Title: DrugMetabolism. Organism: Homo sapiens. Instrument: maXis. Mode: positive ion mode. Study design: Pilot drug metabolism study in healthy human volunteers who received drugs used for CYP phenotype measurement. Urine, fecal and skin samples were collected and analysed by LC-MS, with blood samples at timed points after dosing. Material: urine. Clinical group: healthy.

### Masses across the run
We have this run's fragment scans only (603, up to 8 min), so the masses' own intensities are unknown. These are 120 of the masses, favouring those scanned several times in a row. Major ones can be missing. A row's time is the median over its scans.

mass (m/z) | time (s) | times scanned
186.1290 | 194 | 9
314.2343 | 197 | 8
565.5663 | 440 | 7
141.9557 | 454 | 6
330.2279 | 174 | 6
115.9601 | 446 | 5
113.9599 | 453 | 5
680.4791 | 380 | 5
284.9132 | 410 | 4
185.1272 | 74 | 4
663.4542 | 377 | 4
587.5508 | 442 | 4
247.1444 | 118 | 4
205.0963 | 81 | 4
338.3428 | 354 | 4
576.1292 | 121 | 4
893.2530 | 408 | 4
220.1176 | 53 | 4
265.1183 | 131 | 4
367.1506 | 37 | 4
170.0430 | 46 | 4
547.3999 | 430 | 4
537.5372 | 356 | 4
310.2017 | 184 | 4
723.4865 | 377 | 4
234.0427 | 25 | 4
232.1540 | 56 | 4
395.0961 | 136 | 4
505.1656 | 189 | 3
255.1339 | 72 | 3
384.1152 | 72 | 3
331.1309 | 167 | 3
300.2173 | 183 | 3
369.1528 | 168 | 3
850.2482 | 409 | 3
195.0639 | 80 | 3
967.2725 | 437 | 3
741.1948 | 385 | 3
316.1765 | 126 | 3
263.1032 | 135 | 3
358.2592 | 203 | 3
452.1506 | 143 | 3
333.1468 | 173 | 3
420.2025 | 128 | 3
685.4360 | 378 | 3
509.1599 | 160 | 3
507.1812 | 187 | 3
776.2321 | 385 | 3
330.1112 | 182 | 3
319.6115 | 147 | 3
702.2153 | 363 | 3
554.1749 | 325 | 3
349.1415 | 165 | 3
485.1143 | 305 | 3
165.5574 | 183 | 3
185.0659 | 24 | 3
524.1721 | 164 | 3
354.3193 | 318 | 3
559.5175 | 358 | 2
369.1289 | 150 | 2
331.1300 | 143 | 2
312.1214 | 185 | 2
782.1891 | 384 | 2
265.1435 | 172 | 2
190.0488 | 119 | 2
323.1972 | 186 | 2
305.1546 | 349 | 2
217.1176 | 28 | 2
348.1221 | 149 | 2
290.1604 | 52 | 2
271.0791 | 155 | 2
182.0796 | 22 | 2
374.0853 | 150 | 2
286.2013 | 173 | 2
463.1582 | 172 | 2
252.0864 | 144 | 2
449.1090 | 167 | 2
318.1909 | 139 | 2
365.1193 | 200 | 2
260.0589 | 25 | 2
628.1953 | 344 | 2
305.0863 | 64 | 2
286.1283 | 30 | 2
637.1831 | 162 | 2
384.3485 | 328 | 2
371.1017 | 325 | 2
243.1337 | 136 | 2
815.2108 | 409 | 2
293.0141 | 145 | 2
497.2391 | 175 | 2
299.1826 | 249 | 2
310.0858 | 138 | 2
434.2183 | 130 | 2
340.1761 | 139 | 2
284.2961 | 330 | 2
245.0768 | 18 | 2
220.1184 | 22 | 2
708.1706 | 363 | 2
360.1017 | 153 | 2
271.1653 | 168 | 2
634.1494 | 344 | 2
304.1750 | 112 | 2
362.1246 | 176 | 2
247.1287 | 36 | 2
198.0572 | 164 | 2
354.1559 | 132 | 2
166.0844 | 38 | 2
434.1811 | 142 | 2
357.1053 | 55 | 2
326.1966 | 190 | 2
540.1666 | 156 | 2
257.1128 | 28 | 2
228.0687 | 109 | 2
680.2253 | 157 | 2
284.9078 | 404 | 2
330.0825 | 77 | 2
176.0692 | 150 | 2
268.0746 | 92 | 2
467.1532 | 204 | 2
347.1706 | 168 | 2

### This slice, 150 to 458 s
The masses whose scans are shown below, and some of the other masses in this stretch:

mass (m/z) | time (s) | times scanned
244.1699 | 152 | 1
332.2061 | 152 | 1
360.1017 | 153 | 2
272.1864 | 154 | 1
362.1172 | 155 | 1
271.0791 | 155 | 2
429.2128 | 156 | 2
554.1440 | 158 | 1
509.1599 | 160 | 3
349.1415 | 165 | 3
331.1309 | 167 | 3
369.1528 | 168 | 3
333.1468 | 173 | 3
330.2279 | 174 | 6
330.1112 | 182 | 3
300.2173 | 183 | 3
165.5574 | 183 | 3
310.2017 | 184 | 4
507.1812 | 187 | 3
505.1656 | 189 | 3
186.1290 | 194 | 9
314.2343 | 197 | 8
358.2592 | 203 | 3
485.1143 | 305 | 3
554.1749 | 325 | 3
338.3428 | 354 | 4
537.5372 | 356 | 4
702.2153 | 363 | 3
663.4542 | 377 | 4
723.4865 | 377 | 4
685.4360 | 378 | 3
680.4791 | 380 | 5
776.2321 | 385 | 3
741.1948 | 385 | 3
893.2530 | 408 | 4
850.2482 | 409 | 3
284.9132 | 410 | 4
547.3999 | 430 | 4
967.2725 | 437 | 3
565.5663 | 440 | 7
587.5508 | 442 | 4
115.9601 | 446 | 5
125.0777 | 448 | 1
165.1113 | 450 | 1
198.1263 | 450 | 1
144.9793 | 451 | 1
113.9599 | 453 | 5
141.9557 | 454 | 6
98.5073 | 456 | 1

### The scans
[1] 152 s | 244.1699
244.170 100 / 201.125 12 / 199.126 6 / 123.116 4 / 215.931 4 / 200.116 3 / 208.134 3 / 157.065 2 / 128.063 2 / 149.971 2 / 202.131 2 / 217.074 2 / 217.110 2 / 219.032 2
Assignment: Ion formula probably C16H22NO+.

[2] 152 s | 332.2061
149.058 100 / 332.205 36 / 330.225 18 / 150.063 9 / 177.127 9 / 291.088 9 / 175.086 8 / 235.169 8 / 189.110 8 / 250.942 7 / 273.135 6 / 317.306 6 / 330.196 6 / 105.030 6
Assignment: Ion formula probably C16H30NO6+. A better scan would help confirm this. (p = 0.76).
Peak formulas, by exact mass: 149.058 = C9H9O2+; 177.127 = C12H17O+; 189.110 = C9H17O4+; 235.169 = C15H23O2+; 332.205 = C16H30NO6+ precursor

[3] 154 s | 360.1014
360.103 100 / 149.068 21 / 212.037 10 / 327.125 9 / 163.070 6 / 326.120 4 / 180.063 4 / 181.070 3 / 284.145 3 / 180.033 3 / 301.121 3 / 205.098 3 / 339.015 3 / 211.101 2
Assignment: [M+H]+ of C17H17N3O4S; probably Omeprazole sulfide 5-carboxylic acid, COc1ccc2nc(SCc3ncc(C(=O)O)c(OC)c3C)[nH]c2c1 or a near isomer. (p = 0.76). Likely class: Benzimidazoles.
Candidates, with the chance of each: Omeprazole sulfide 5-carboxylic acid, COc1ccc2nc(SCc3ncc(C(=O)O)c(OC)c3C)[nH]c2c1 as [M+H]+: 0.47; COc1ccc2nc(S(=O)Cc3ncc(CO)c(OC)c3CO)[nH]c2c1 as [M+H-H2O]+ (in silico): 0.03; none of these: 0.50
Peak formulas, by exact mass: 163.070 = C5H11N2O4+; 180.033 = C5H10NO4S+; 180.063 = C9H10NO3+; 212.037 = C9H10NO3S+; 360.103 = C17H18N3O4S+ precursor

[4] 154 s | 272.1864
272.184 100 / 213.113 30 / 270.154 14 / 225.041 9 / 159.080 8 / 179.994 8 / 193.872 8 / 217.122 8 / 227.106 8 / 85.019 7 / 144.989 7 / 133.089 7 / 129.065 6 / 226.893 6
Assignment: Ion formula probably C14H26NO4+. A better scan would help confirm this.

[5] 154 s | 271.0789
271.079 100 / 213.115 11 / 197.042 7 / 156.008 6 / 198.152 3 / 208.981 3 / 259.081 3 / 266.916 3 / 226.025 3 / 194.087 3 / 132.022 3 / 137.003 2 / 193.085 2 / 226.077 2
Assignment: Composition C10H16NaO7+; not identified further. A better scan would help confirm this.

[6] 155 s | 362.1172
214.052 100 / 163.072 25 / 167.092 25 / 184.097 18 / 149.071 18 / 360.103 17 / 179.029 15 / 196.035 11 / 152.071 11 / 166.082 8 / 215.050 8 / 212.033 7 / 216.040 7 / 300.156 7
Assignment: Likely 5-hydroxyomeprazole, COc1ccc2nc([S+]([O-])Cc3ncc(CO)c(OC)c3C)[nH]c2c1 (C17H19N3O4S, [M+H]+). (p = 0.81). Likely class: Benzimidazoles.
Candidates for C17H19N3O4S [M+H]+, with the chance of each: 5-hydroxyomeprazole, COc1ccc2nc([S+]([O-])Cc3ncc(CO)c(OC)c3C)[nH]c2c1: 0.81; COc1ccc2nc([S+]([O-])Cc3c(C)c(OC)c(C)c[n+]3[O-])[nH]c2c1: 0.10; none of these: 0.09
Peak formulas, by exact mass: 149.071 = C8H9N2O+ (piece *c1nc2ccc(OC)cc2[nH]1); 152.071 = C8H10NO2+ (piece *c1ncc(CO)c(OC)c1C); 163.072 = C5H11N2O4+; 166.082 = C4H12N3O4+; 184.097 = C9H14NO3+; 196.035 = C7H6N3O4+; 214.052 = C9H12NO3S+ (piece *[S+]([O-])Cc1ncc(CO)c(OC)c1C); 216.040 = C10H6N3O3+

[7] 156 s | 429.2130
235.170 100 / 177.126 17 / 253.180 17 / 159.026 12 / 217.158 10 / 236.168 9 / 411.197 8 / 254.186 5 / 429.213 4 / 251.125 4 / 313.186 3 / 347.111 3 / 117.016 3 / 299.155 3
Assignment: Ion formula probably C21H33O9+. (p = 0.50).
Peak formulas, by exact mass: 177.126 = C12H17O+; 217.158 = C15H21O+; 235.170 = C15H23O2+; 253.180 = C15H25O3+; 411.197 = C21H31O8+; 429.213 = C21H33O9+ precursor

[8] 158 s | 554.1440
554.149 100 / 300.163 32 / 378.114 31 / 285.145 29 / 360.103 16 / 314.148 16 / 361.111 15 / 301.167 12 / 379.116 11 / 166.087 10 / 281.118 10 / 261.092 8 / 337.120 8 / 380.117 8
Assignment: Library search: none. Candidate ion formulas, none certain: C23H28N3O11S+ 0.09. Precursor loses C6H8O6 to 378.114.

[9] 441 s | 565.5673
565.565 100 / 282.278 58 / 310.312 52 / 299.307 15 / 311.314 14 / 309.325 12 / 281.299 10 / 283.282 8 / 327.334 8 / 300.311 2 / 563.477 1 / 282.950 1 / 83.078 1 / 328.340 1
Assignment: [M+H]+ of C36H72N2O2; probably N-[2-(hexadecanoylamino)ethyl]octadecanamide, CCCCCCCCCCCCCCCCCC(=O)NCCNC(=O)CCCCCCCCCCCCCCC or a near isomer. (p = 0.73). Likely class: Fatty Acyls.
Peak formulas, by exact mass: 282.278 = C18H36NO+; 299.307 = C18H39N2O+; 309.325 = C20H41N2+; 310.312 = C20H40NO+; 327.334 = C20H43N2O+; 565.565 = C36H73N2O2+ precursor

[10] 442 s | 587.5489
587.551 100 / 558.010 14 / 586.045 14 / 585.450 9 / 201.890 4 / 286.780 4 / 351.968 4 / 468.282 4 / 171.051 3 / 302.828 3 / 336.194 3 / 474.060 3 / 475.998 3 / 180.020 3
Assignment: Elutes with scan 9, and together they fit one molecule, C36H72N2O2, as [M+H]+ there and [M+Na]+ here. The ion is then C36H72N2NaO2+.

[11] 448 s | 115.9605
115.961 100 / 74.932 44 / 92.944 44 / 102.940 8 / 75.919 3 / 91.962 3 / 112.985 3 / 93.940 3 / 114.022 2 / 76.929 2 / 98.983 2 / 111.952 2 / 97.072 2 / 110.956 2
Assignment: Reads as inorganic or metal-containing ion. (p = 0.80)

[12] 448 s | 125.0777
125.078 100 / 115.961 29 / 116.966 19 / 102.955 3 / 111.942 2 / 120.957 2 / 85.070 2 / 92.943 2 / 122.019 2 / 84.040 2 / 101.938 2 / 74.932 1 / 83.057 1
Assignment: Reads as inorganic or metal-containing ion. (p = 0.80)

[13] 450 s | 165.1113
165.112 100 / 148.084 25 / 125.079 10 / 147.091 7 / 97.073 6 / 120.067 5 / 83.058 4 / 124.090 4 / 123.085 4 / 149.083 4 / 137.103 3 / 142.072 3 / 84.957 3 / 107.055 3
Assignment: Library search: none. Candidate ion formulas, none certain: C6H14N4Na+ 0.09. Precursor loses NH3 to 148.084.

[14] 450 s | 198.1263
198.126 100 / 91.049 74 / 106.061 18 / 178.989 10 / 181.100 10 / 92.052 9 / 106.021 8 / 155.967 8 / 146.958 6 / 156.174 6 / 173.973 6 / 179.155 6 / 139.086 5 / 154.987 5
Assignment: Ion formula probably C14H16N+.

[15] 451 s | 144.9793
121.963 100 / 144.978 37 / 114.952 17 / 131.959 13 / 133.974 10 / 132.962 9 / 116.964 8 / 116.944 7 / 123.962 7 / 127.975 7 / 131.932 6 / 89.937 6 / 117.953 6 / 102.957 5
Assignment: Reads as inorganic or metal-containing ion. A better scan would help confirm this. (p = 0.78)

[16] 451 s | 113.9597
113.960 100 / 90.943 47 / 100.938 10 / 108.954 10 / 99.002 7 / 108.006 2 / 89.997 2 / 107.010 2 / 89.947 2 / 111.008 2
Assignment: Reads as inorganic or metal-containing ion. A better scan would help confirm this. (p = 0.78)

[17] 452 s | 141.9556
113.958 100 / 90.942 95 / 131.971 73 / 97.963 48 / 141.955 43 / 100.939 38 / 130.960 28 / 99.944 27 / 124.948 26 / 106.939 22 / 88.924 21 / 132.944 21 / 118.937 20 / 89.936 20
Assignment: Reads as inorganic or metal-containing ion. (p = 0.80)

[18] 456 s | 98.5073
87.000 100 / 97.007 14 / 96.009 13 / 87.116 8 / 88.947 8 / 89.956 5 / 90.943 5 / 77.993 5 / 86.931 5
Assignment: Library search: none. No formula scored well.

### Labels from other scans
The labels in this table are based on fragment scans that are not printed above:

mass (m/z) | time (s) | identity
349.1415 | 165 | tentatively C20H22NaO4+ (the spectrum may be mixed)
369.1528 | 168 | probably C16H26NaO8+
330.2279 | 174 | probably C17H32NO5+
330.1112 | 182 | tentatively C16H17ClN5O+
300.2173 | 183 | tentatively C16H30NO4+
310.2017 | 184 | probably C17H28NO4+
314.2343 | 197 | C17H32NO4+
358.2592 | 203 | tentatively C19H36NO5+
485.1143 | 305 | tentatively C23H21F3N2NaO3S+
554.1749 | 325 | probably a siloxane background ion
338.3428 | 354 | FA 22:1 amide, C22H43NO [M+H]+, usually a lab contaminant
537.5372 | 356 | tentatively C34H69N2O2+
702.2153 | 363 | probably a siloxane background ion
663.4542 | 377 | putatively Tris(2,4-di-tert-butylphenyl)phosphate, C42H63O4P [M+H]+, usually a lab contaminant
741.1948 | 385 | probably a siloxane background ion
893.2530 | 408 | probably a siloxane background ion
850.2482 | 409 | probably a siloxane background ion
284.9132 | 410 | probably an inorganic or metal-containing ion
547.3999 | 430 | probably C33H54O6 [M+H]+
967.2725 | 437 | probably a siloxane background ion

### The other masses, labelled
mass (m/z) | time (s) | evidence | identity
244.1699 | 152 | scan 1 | tentatively C16H22NO+
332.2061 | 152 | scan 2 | tentatively C16H30NO6+
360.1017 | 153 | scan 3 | likely Omeprazole sulfide 5-carboxylic acid or an isomer, C17H17N3O4S [M+H]+
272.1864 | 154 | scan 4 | tentatively C14H26NO4+
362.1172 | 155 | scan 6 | likely 5-hydroxyomeprazole, C17H19N3O4S [M+H]+
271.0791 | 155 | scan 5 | probably C10H16NaO7+
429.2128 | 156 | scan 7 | tentatively C21H33O9+
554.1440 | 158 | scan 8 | no label
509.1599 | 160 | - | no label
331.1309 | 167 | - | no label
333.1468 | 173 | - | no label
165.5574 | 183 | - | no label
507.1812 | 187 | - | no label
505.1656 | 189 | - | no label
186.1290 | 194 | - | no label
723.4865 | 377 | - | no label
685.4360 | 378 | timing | probably [M+Na]+ of the molecule that gives 663.4542 (putatively Tris(2,4-di-tert-butylphenyl)phosphate), usually a lab contaminant
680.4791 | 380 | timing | probably [M+NH4]+ of the molecule that gives 663.4542 (putatively Tris(2,4-di-tert-butylphenyl)phosphate), usually a lab contaminant
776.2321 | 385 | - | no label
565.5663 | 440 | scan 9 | likely N-[2-(hexadecanoylamino)ethyl]octadecanamide or an isomer, C36H72N2O2 [M+H]+, usually a lab contaminant
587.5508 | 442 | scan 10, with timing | probably [M+Na]+ of the molecule that gives 565.5663 (likely N-[2-(hexadecanoylamino)ethyl]octadecanamide or an isomer), usually a lab contaminant
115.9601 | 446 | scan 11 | probably an inorganic or metal-containing ion
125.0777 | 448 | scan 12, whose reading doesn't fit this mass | no label
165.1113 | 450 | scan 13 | no label
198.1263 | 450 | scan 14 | tentatively C14H16N+
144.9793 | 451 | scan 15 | probably an inorganic or metal-containing ion
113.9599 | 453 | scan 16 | probably an inorganic or metal-containing ion
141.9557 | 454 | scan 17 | probably an inorganic or metal-containing ion
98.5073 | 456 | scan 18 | no label

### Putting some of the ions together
- At 377 s, 3 masses probably come from one molecule, putatively Tris(2,4-di-tert-butylphenyl)phosphate (C42H63O4P), usually a lab contaminant: 663.4542 [M+H]+, 685.4360 [M+Na]+ and 680.4791 [M+NH4]+.
- At 440 s, 2 masses probably come from one molecule, likely N-[2-(hexadecanoylamino)ethyl]octadecanamide or an isomer (C36H72N2O2), usually a lab contaminant: 565.5663 [M+H]+ and 587.5508 [M+Na]+.